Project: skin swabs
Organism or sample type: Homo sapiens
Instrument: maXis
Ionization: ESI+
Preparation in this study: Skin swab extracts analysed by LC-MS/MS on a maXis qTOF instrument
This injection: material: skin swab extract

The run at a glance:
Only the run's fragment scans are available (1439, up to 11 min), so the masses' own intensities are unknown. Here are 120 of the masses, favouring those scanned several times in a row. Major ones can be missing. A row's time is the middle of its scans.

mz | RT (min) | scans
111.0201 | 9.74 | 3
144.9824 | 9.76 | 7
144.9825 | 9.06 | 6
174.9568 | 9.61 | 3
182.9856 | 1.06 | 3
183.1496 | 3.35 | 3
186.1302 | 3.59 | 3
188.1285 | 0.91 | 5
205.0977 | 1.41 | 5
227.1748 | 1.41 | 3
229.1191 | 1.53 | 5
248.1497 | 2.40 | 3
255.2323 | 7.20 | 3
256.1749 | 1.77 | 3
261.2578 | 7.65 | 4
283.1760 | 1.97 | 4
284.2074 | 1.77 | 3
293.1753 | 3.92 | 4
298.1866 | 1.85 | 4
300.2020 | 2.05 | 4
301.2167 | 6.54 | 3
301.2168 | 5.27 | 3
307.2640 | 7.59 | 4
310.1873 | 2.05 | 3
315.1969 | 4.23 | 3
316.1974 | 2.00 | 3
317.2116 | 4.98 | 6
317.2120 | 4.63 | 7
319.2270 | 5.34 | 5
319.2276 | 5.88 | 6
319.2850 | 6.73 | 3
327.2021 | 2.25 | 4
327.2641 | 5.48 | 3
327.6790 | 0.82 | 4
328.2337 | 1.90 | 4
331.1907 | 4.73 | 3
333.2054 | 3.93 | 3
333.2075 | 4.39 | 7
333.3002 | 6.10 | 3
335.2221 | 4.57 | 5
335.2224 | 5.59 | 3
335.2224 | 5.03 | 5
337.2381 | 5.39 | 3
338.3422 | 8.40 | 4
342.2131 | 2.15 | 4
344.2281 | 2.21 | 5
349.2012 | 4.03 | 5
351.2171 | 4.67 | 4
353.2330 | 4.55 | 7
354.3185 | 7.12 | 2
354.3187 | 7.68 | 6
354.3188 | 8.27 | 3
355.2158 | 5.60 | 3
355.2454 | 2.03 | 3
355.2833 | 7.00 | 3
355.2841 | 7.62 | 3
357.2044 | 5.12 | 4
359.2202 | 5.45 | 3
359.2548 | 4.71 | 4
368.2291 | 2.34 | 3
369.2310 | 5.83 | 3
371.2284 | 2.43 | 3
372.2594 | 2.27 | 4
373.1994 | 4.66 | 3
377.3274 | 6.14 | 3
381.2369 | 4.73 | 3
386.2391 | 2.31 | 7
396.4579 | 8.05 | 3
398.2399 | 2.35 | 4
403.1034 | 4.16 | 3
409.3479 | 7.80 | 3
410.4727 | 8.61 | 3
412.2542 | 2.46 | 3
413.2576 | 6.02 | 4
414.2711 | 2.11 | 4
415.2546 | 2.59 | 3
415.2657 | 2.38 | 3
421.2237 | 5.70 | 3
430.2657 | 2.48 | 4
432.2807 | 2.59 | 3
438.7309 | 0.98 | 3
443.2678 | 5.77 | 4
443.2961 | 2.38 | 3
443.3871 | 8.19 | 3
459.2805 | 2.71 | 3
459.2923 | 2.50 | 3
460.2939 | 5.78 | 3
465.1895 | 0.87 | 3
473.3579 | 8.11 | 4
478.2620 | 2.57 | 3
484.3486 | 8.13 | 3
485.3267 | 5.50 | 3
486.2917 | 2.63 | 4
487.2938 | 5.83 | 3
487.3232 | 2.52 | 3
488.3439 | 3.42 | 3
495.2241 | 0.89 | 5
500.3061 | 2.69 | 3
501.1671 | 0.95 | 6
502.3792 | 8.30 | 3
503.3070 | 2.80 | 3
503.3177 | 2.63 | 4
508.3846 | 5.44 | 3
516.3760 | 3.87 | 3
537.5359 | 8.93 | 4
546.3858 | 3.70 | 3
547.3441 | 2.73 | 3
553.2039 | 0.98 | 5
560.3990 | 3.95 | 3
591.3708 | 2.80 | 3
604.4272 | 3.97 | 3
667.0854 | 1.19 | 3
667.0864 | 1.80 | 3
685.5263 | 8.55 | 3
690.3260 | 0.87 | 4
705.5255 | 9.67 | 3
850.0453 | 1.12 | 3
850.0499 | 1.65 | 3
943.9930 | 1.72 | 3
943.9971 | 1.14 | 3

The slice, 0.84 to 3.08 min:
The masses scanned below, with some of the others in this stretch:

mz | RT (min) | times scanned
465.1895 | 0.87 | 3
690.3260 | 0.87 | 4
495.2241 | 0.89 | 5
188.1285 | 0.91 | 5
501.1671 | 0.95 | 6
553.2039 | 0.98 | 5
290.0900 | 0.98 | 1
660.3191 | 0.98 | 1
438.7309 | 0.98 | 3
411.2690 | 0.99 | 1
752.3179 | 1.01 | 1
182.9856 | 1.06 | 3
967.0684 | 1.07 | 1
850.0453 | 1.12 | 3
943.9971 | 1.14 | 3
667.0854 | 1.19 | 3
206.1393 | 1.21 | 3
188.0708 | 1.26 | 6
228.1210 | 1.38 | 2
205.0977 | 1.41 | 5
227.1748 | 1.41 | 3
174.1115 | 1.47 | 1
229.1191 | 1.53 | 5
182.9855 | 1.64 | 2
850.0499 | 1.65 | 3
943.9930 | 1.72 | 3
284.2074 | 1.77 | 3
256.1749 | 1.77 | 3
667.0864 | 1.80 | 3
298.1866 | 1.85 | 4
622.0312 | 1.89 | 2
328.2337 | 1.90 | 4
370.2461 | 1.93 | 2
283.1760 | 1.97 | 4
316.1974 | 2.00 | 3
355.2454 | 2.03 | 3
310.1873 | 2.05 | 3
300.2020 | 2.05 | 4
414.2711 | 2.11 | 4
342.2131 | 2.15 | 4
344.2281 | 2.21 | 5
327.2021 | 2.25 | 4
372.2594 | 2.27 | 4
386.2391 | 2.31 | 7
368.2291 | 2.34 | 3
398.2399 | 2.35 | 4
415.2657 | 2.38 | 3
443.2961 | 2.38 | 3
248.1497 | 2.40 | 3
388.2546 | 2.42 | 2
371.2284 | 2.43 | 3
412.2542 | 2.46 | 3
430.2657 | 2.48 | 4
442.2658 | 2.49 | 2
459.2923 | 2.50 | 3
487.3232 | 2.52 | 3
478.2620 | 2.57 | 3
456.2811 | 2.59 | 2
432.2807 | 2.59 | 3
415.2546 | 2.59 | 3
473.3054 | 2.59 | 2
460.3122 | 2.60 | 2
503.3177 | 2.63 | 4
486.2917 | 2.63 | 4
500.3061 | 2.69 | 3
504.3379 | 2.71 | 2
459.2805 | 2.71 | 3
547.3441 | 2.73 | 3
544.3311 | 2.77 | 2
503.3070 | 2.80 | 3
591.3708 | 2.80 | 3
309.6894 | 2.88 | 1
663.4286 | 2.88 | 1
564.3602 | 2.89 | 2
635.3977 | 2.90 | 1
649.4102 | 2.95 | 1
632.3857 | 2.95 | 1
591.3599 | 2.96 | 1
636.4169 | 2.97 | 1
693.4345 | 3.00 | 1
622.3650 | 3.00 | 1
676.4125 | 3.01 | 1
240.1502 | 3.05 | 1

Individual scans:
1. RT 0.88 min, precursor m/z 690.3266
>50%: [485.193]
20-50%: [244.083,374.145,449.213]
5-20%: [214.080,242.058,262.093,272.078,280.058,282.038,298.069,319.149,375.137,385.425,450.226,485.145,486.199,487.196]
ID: Formula candidates: C39H48NO10+, score 0.13. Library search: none.

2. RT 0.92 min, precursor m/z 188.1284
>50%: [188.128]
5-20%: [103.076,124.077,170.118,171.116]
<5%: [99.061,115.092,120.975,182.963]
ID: Neutral losses: H2O to 170.118. Ion C9H18NO3+, likely [M+H]+ of C9H17NO3; structure open. Estimated probability 0.85.
Ranked candidates for C9H17NO3 [M+H]+:
- Hyacinthacine A4, CC1CCC2C(O)C(O)C(CO)N12, p=0.14
- 5-methyl-1,2,3,5,6,7,8,8a-octahydroindolizine-1,2,8-triol, CC1CCC(O)C2C(O)C(O)CN12, p=0.03
- none of these, p=0.83

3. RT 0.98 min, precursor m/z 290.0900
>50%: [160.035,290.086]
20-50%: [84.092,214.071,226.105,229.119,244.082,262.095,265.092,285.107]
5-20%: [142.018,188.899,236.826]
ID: Neutral losses: CO to 262.095, CH2O2 to 244.082. No confident formula. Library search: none.

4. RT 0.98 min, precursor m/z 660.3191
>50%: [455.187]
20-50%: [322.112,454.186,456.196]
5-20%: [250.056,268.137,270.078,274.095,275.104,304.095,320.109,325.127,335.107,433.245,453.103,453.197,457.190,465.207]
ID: Formula candidates: C38H46NO9+, score 0.11. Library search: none.

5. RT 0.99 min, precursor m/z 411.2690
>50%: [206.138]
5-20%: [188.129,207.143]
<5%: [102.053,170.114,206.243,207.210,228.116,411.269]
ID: Likely Dexpanthenol, CC(C)(CO)C(O)C(=O)NCCCO (C9H19NO4, [2M+H]+). This ion alone may not settle the call. Estimated probability 0.81.

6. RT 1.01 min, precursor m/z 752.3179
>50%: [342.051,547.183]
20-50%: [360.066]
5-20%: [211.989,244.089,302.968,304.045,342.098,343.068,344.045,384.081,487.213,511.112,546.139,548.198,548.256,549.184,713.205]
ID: No confident formula. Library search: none.

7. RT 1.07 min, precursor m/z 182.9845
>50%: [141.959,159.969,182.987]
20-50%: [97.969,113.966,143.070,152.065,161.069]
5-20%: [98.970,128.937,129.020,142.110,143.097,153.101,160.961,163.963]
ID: Likely inorganic or metal-containing ion. A better scan would help confirm this. Estimated probability 0.78.

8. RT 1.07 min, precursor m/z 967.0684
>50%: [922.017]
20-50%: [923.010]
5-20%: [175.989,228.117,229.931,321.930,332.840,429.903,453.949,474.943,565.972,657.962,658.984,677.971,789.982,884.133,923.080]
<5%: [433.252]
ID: Neutral losses: CO2 to 923.080, C2H7N to 922.017. No confident formula. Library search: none.

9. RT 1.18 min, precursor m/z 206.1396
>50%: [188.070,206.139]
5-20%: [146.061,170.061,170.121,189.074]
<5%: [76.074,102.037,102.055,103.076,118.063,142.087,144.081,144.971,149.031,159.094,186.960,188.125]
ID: Composition C9H20NO4+; not identified further.

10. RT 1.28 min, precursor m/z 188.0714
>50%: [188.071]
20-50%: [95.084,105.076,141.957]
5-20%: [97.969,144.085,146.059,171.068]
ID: Neutral losses: C2H2O to 146.059. Composition C11H10NO2+; not identified further. A better scan would help confirm this.

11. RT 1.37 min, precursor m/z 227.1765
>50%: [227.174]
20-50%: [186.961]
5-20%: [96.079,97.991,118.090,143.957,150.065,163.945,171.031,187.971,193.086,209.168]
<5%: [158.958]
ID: Neutral losses: H2O to 209.168. Best ion formula, uncertain: C12H23N2O2+. A better scan would help confirm this.

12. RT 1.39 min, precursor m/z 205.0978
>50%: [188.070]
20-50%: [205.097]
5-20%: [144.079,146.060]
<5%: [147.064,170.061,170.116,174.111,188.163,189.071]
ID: Neutral losses: NH3 to 188.070. Likely Tryptophan, NC(Cc1c[nH]c2ccccc12)C(=O)O (C11H12N2O2, [M+H]+). Estimated probability 0.82.
Ranked candidates for C11H12N2O2 [M+H]+:
- Tryptophan, NC(Cc1c[nH]c2ccccc12)C(=O)O, p=0.82
- none of these, p=0.18

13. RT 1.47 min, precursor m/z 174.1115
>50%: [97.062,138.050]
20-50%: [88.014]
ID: Best ion formula, uncertain: C8H16NO3+.

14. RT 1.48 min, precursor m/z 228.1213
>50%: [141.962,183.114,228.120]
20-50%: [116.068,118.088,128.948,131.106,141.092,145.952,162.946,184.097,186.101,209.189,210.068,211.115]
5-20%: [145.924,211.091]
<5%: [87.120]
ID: Composition C9H19NNaO4+; not identified further. This ion alone may not settle the call. Much of the strong signal is not assigned to this ion.

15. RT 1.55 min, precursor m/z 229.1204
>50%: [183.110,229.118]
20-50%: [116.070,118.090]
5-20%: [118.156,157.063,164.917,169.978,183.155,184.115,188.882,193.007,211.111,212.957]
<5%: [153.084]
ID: Neutral losses: H2O to 211.111. Best ion formula, uncertain: C10H17N2O4+. A better scan would help confirm this. Much of the strong signal is not assigned to this ion.

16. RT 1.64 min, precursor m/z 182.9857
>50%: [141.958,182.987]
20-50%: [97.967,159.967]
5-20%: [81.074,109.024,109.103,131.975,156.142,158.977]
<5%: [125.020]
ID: Probably not a sample metabolite as such: iron adduct ion, FeC5H7N2O2+. Estimated probability 0.70.

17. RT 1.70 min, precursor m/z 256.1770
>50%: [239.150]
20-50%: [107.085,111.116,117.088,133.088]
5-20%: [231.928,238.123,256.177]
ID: Neutral losses: NH3 to 239.150. Best ion formula, uncertain: C10H26NO6+. A better scan would help confirm this. Estimated probability 0.81.

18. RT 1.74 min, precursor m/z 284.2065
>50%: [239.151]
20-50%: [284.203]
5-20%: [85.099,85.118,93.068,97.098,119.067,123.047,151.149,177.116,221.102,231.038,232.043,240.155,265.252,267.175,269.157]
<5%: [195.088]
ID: Neutral losses: C2H7N to 239.151. Ion C12H30NO6+, likely [M+NH4]+ of C12H26O6; structure open. Estimated probability 0.85. Class: Organooxygen compounds. A better scan would help confirm this.
Ranked candidates for C12H26O6 [M+NH4]+:
- 3,6,9,12,15-Pentaoxaheptadecan-1-ol, CCOCCOCCOCCOCCOCCO, p=0.44
- none of these, p=0.56

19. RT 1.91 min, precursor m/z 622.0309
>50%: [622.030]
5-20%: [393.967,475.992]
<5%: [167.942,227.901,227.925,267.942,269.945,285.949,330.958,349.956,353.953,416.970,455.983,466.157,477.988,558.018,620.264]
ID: Neutral losses: CH2O2 + H2O to 558.018. No confident formula. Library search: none.

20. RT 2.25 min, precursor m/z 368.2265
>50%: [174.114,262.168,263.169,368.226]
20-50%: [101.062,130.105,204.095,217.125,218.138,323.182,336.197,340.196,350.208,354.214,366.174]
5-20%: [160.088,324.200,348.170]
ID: Neutral losses: C2H4 to 340.196. Composition C16H34NO8+; not identified further. This ion alone may not settle the call. Much of the strong signal is not assigned to this ion.

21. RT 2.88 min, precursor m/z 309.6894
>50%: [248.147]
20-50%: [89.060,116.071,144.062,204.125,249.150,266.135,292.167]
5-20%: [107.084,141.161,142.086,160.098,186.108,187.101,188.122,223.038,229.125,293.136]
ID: Low-mass fragments fit 89.060 C4H9O2+. Often a marker: 89.060 (polyethylene glycol unit); isomers are possible. No confident formula. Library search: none.

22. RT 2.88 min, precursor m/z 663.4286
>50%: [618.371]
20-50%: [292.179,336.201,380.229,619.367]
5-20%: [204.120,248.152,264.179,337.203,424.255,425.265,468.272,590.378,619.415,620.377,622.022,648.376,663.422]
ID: Neutral losses: C2H7N to 618.371. No confident formula. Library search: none.

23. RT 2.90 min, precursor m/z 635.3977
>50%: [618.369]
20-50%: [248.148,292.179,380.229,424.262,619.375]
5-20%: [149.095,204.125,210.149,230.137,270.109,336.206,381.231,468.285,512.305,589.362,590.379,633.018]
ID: Neutral losses: NH3 to 618.369, CH3NO to 590.379. Formula candidates: C33H55N4O8+, score 0.24. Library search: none.

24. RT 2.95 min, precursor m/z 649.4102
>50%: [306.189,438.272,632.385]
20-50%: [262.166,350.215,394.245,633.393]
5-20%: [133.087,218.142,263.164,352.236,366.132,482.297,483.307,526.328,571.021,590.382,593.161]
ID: Neutral losses: NH3 to 632.385. Best ion formula, uncertain: C28H61N2O14+. Estimated probability 0.65.
Ranked candidates for C28H57NO14 [M+NH4]+:
- CC(=O)NCCOCCOCCOCCOCCOCCOCCOCCOCCOCCOCCOCCOCCO (in silico), p=0.09
- CC(=O)N(CCOCCOCCOCCOCCOCCO)CCOCCOCCOCCOCCOCCOCCO (in silico), p=0.04
- none of these, p=0.87

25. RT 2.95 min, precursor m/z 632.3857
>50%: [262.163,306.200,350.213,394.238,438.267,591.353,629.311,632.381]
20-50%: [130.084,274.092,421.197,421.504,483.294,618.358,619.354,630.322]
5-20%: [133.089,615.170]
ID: Best ion formula, uncertain: C28H58NO14+. This ion alone may not settle the call. Estimated probability 0.72.

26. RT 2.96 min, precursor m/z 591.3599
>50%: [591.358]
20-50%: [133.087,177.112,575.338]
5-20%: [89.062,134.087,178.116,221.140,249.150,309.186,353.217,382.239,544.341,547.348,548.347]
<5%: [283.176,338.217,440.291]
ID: Likely HO-PEG13-OH, OCCOCCOCCOCCOCCOCCOCCOCCOCCOCCOCCOCCOCCO (C26H54O14, [M+H]+). Estimated probability 0.83.
Ranked candidates for C26H54O14 [M+H]+:
- HO-PEG13-OH, OCCOCCOCCOCCOCCOCCOCCOCCOCCOCCOCCOCCOCCO, p=0.83
- none of these, p=0.17

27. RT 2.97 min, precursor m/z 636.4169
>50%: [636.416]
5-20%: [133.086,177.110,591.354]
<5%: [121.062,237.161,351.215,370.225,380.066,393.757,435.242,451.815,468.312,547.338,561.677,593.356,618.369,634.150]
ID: Neutral losses: C2H7N to 591.354. Best ion formula, uncertain: C28H62NO14+. The call may need more than this one scan.

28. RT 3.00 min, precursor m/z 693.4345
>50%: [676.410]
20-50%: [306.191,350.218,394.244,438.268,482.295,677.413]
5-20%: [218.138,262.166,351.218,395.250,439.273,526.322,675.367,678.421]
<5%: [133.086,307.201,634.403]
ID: Neutral losses: NH3 to 676.410. Best ion formula, uncertain: C30H65N2O15+. This ion alone may not settle the call. Estimated probability 0.72.

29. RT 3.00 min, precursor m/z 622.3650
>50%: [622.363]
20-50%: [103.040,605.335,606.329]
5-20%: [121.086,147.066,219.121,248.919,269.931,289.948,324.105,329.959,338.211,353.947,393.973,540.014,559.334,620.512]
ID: Neutral losses: NH3 to 605.335. No confident formula. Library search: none.

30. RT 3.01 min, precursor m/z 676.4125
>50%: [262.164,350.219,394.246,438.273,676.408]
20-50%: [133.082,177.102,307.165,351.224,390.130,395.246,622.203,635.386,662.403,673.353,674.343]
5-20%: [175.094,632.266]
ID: Best ion formula, uncertain: C30H62NO15+. This ion alone may not settle the call. Estimated probability 0.64.

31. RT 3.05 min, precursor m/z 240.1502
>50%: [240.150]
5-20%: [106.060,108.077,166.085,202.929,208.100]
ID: Best ion formula, uncertain: C15H18N3+.

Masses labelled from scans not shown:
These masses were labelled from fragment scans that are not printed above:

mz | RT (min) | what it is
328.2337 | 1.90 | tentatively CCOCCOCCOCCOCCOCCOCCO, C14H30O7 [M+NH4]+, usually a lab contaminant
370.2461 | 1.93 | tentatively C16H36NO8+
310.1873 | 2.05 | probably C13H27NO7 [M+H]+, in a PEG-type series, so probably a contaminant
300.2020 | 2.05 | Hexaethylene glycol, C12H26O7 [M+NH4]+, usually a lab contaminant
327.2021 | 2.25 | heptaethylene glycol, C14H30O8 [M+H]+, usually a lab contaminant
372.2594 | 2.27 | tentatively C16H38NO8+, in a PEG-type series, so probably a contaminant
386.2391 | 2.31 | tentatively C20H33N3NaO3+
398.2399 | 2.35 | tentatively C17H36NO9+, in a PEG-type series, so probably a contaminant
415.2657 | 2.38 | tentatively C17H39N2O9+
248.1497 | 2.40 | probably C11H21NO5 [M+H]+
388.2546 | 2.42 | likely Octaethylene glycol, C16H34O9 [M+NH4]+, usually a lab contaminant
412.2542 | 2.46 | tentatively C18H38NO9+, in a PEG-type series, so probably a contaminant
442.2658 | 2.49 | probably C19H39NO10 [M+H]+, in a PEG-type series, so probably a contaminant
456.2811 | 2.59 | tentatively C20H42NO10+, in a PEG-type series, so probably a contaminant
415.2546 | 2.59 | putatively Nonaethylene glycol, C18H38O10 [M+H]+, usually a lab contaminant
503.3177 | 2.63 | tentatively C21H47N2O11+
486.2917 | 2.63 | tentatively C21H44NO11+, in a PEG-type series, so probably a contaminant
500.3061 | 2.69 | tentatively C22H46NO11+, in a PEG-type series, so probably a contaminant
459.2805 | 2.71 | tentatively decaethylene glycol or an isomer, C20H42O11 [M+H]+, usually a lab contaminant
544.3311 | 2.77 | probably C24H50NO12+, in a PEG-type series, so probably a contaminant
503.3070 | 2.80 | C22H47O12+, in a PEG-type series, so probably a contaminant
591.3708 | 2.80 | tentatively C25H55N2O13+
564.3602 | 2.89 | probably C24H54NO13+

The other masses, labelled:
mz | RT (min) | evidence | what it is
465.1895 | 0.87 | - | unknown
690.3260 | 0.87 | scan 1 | unknown
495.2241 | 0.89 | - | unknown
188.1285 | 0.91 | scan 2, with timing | probably [M+H-H2O]+ of the molecule that gives 411.2690 (likely Dexpanthenol)
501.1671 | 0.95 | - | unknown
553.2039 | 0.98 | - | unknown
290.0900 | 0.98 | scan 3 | unknown
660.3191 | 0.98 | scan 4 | unknown
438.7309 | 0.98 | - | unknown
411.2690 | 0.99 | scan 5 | likely Dexpanthenol, C9H19NO4 [2M+H]+
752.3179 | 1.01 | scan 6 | unknown
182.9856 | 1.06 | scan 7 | probably an inorganic or metal-containing ion
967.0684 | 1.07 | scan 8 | unknown
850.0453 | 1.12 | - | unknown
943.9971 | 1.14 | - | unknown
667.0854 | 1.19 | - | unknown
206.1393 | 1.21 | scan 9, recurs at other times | probably C9H20NO4+ (perhaps background, or a peak's tail)
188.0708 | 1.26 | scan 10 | probably C11H10NO2+
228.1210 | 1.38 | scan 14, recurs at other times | probably C9H19NNaO4+ (the spectrum may be mixed) (perhaps background, or a peak's tail)
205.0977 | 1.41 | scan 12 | likely Tryptophan, C11H12N2O2 [M+H]+
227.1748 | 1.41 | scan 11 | tentatively C12H23N2O2+
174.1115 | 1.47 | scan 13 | tentatively C8H16NO3+
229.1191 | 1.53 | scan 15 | tentatively C10H17N2O4+ (the spectrum may be mixed)
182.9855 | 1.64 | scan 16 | probably an iron adduct ion
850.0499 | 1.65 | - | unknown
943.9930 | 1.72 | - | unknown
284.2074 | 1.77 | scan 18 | probably C12H26O6 [M+NH4]+
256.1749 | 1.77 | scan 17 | tentatively C10H26NO6+, in a PEG-type series, so probably a contaminant
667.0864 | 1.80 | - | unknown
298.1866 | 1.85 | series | likely an ethoxylated polymer, in a series 44.026 Da apart in neutral mass
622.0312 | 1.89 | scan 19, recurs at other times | unknown (perhaps background, or a peak's tail)
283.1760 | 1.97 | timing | probably [M+H]+ of the molecule that gives 300.2020 (Hexaethylene glycol), usually a lab contaminant
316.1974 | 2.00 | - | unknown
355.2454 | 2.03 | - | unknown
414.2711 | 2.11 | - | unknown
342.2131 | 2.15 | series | likely an ethoxylated polymer, in a series 44.026 Da apart in neutral mass
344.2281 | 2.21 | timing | probably [M+NH4]+ of the molecule that gives 327.2021 (heptaethylene glycol), usually a lab contaminant
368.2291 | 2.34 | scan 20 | probably C16H34NO8+ (the spectrum may be mixed), in a PEG-type series, so probably a contaminant
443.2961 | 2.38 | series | likely an ethoxylated polymer, in a series 44.026 Da apart in neutral mass
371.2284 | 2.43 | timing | probably [M+H]+ of the molecule that gives 388.2546 (likely Octaethylene glycol), usually a lab contaminant
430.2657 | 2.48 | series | likely an ethoxylated polymer, in a series 44.026 Da apart in neutral mass
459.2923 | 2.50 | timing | probably [M+NH4]+ of the molecule that gives 442.2658 (C19H39NO10), in a PEG-type series, so probably a contaminant
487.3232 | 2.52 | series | likely an ethoxylated polymer, in a series 44.026 Da apart in neutral mass
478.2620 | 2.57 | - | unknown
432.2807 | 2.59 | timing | probably [M+NH4]+ of the molecule that gives 415.2546 (putatively Nonaethylene glycol), usually a lab contaminant
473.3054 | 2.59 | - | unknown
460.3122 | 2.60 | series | likely an ethoxylated polymer, in a series 44.026 Da apart in neutral mass
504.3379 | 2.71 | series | likely an ethoxylated polymer, in a series 44.026 Da apart in neutral mass
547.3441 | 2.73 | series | likely an ethoxylated polymer, in a series 44.026 Da apart in neutral mass
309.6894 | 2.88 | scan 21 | unknown
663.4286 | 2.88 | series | likely an ethoxylated polymer, in a series 44.026 Da apart in neutral mass
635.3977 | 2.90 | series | likely an ethoxylated polymer, in a series 44.026 Da apart in neutral mass
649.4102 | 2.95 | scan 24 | tentatively C28H61N2O14+
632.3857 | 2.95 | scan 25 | tentatively C28H58NO14+, in a PEG-type series, so probably a contaminant
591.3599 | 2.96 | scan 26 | likely HO-PEG13-OH, C26H54O14 [M+H]+, usually a lab contaminant
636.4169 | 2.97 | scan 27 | tentatively C28H62NO14+
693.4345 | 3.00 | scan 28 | tentatively C30H65N2O15+
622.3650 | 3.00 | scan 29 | unknown
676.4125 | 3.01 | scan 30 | tentatively C30H62NO15+, in a PEG-type series, so probably a contaminant
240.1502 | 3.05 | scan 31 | tentatively C15H18N3+

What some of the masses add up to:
- At 0.99 min, 2 masses probably come from one molecule, likely Dexpanthenol (C9H19NO4): 411.2690 [2M+H]+ and 188.1285 [M+H-H2O]+.
- At 2.05 min, 2 masses probably come from one molecule, Hexaethylene glycol (C12H26O7), usually a lab contaminant: 300.2020 [M+NH4]+ and 283.1760 [M+H]+.
- At 2.25 min, 2 masses probably come from one molecule, heptaethylene glycol (C14H30O8), usually a lab contaminant: 327.2021 [M+H]+ and 344.2281 [M+NH4]+.
- At 2.42 min, 2 masses probably come from one molecule, likely Octaethylene glycol (C16H34O9), usually a lab contaminant: 388.2546 [M+NH4]+ and 371.2284 [M+H]+.
- At 2.49 min, 2 masses probably come from one molecule, C19H39NO10, in a PEG-type series, so probably a contaminant: 442.2658 [M+H]+ and 459.2923 [M+NH4]+.
- At 2.59 min, 2 masses probably come from one molecule, putatively Nonaethylene glycol (C18H38O10), usually a lab contaminant: 415.2546 [M+H]+ and 432.2807 [M+NH4]+.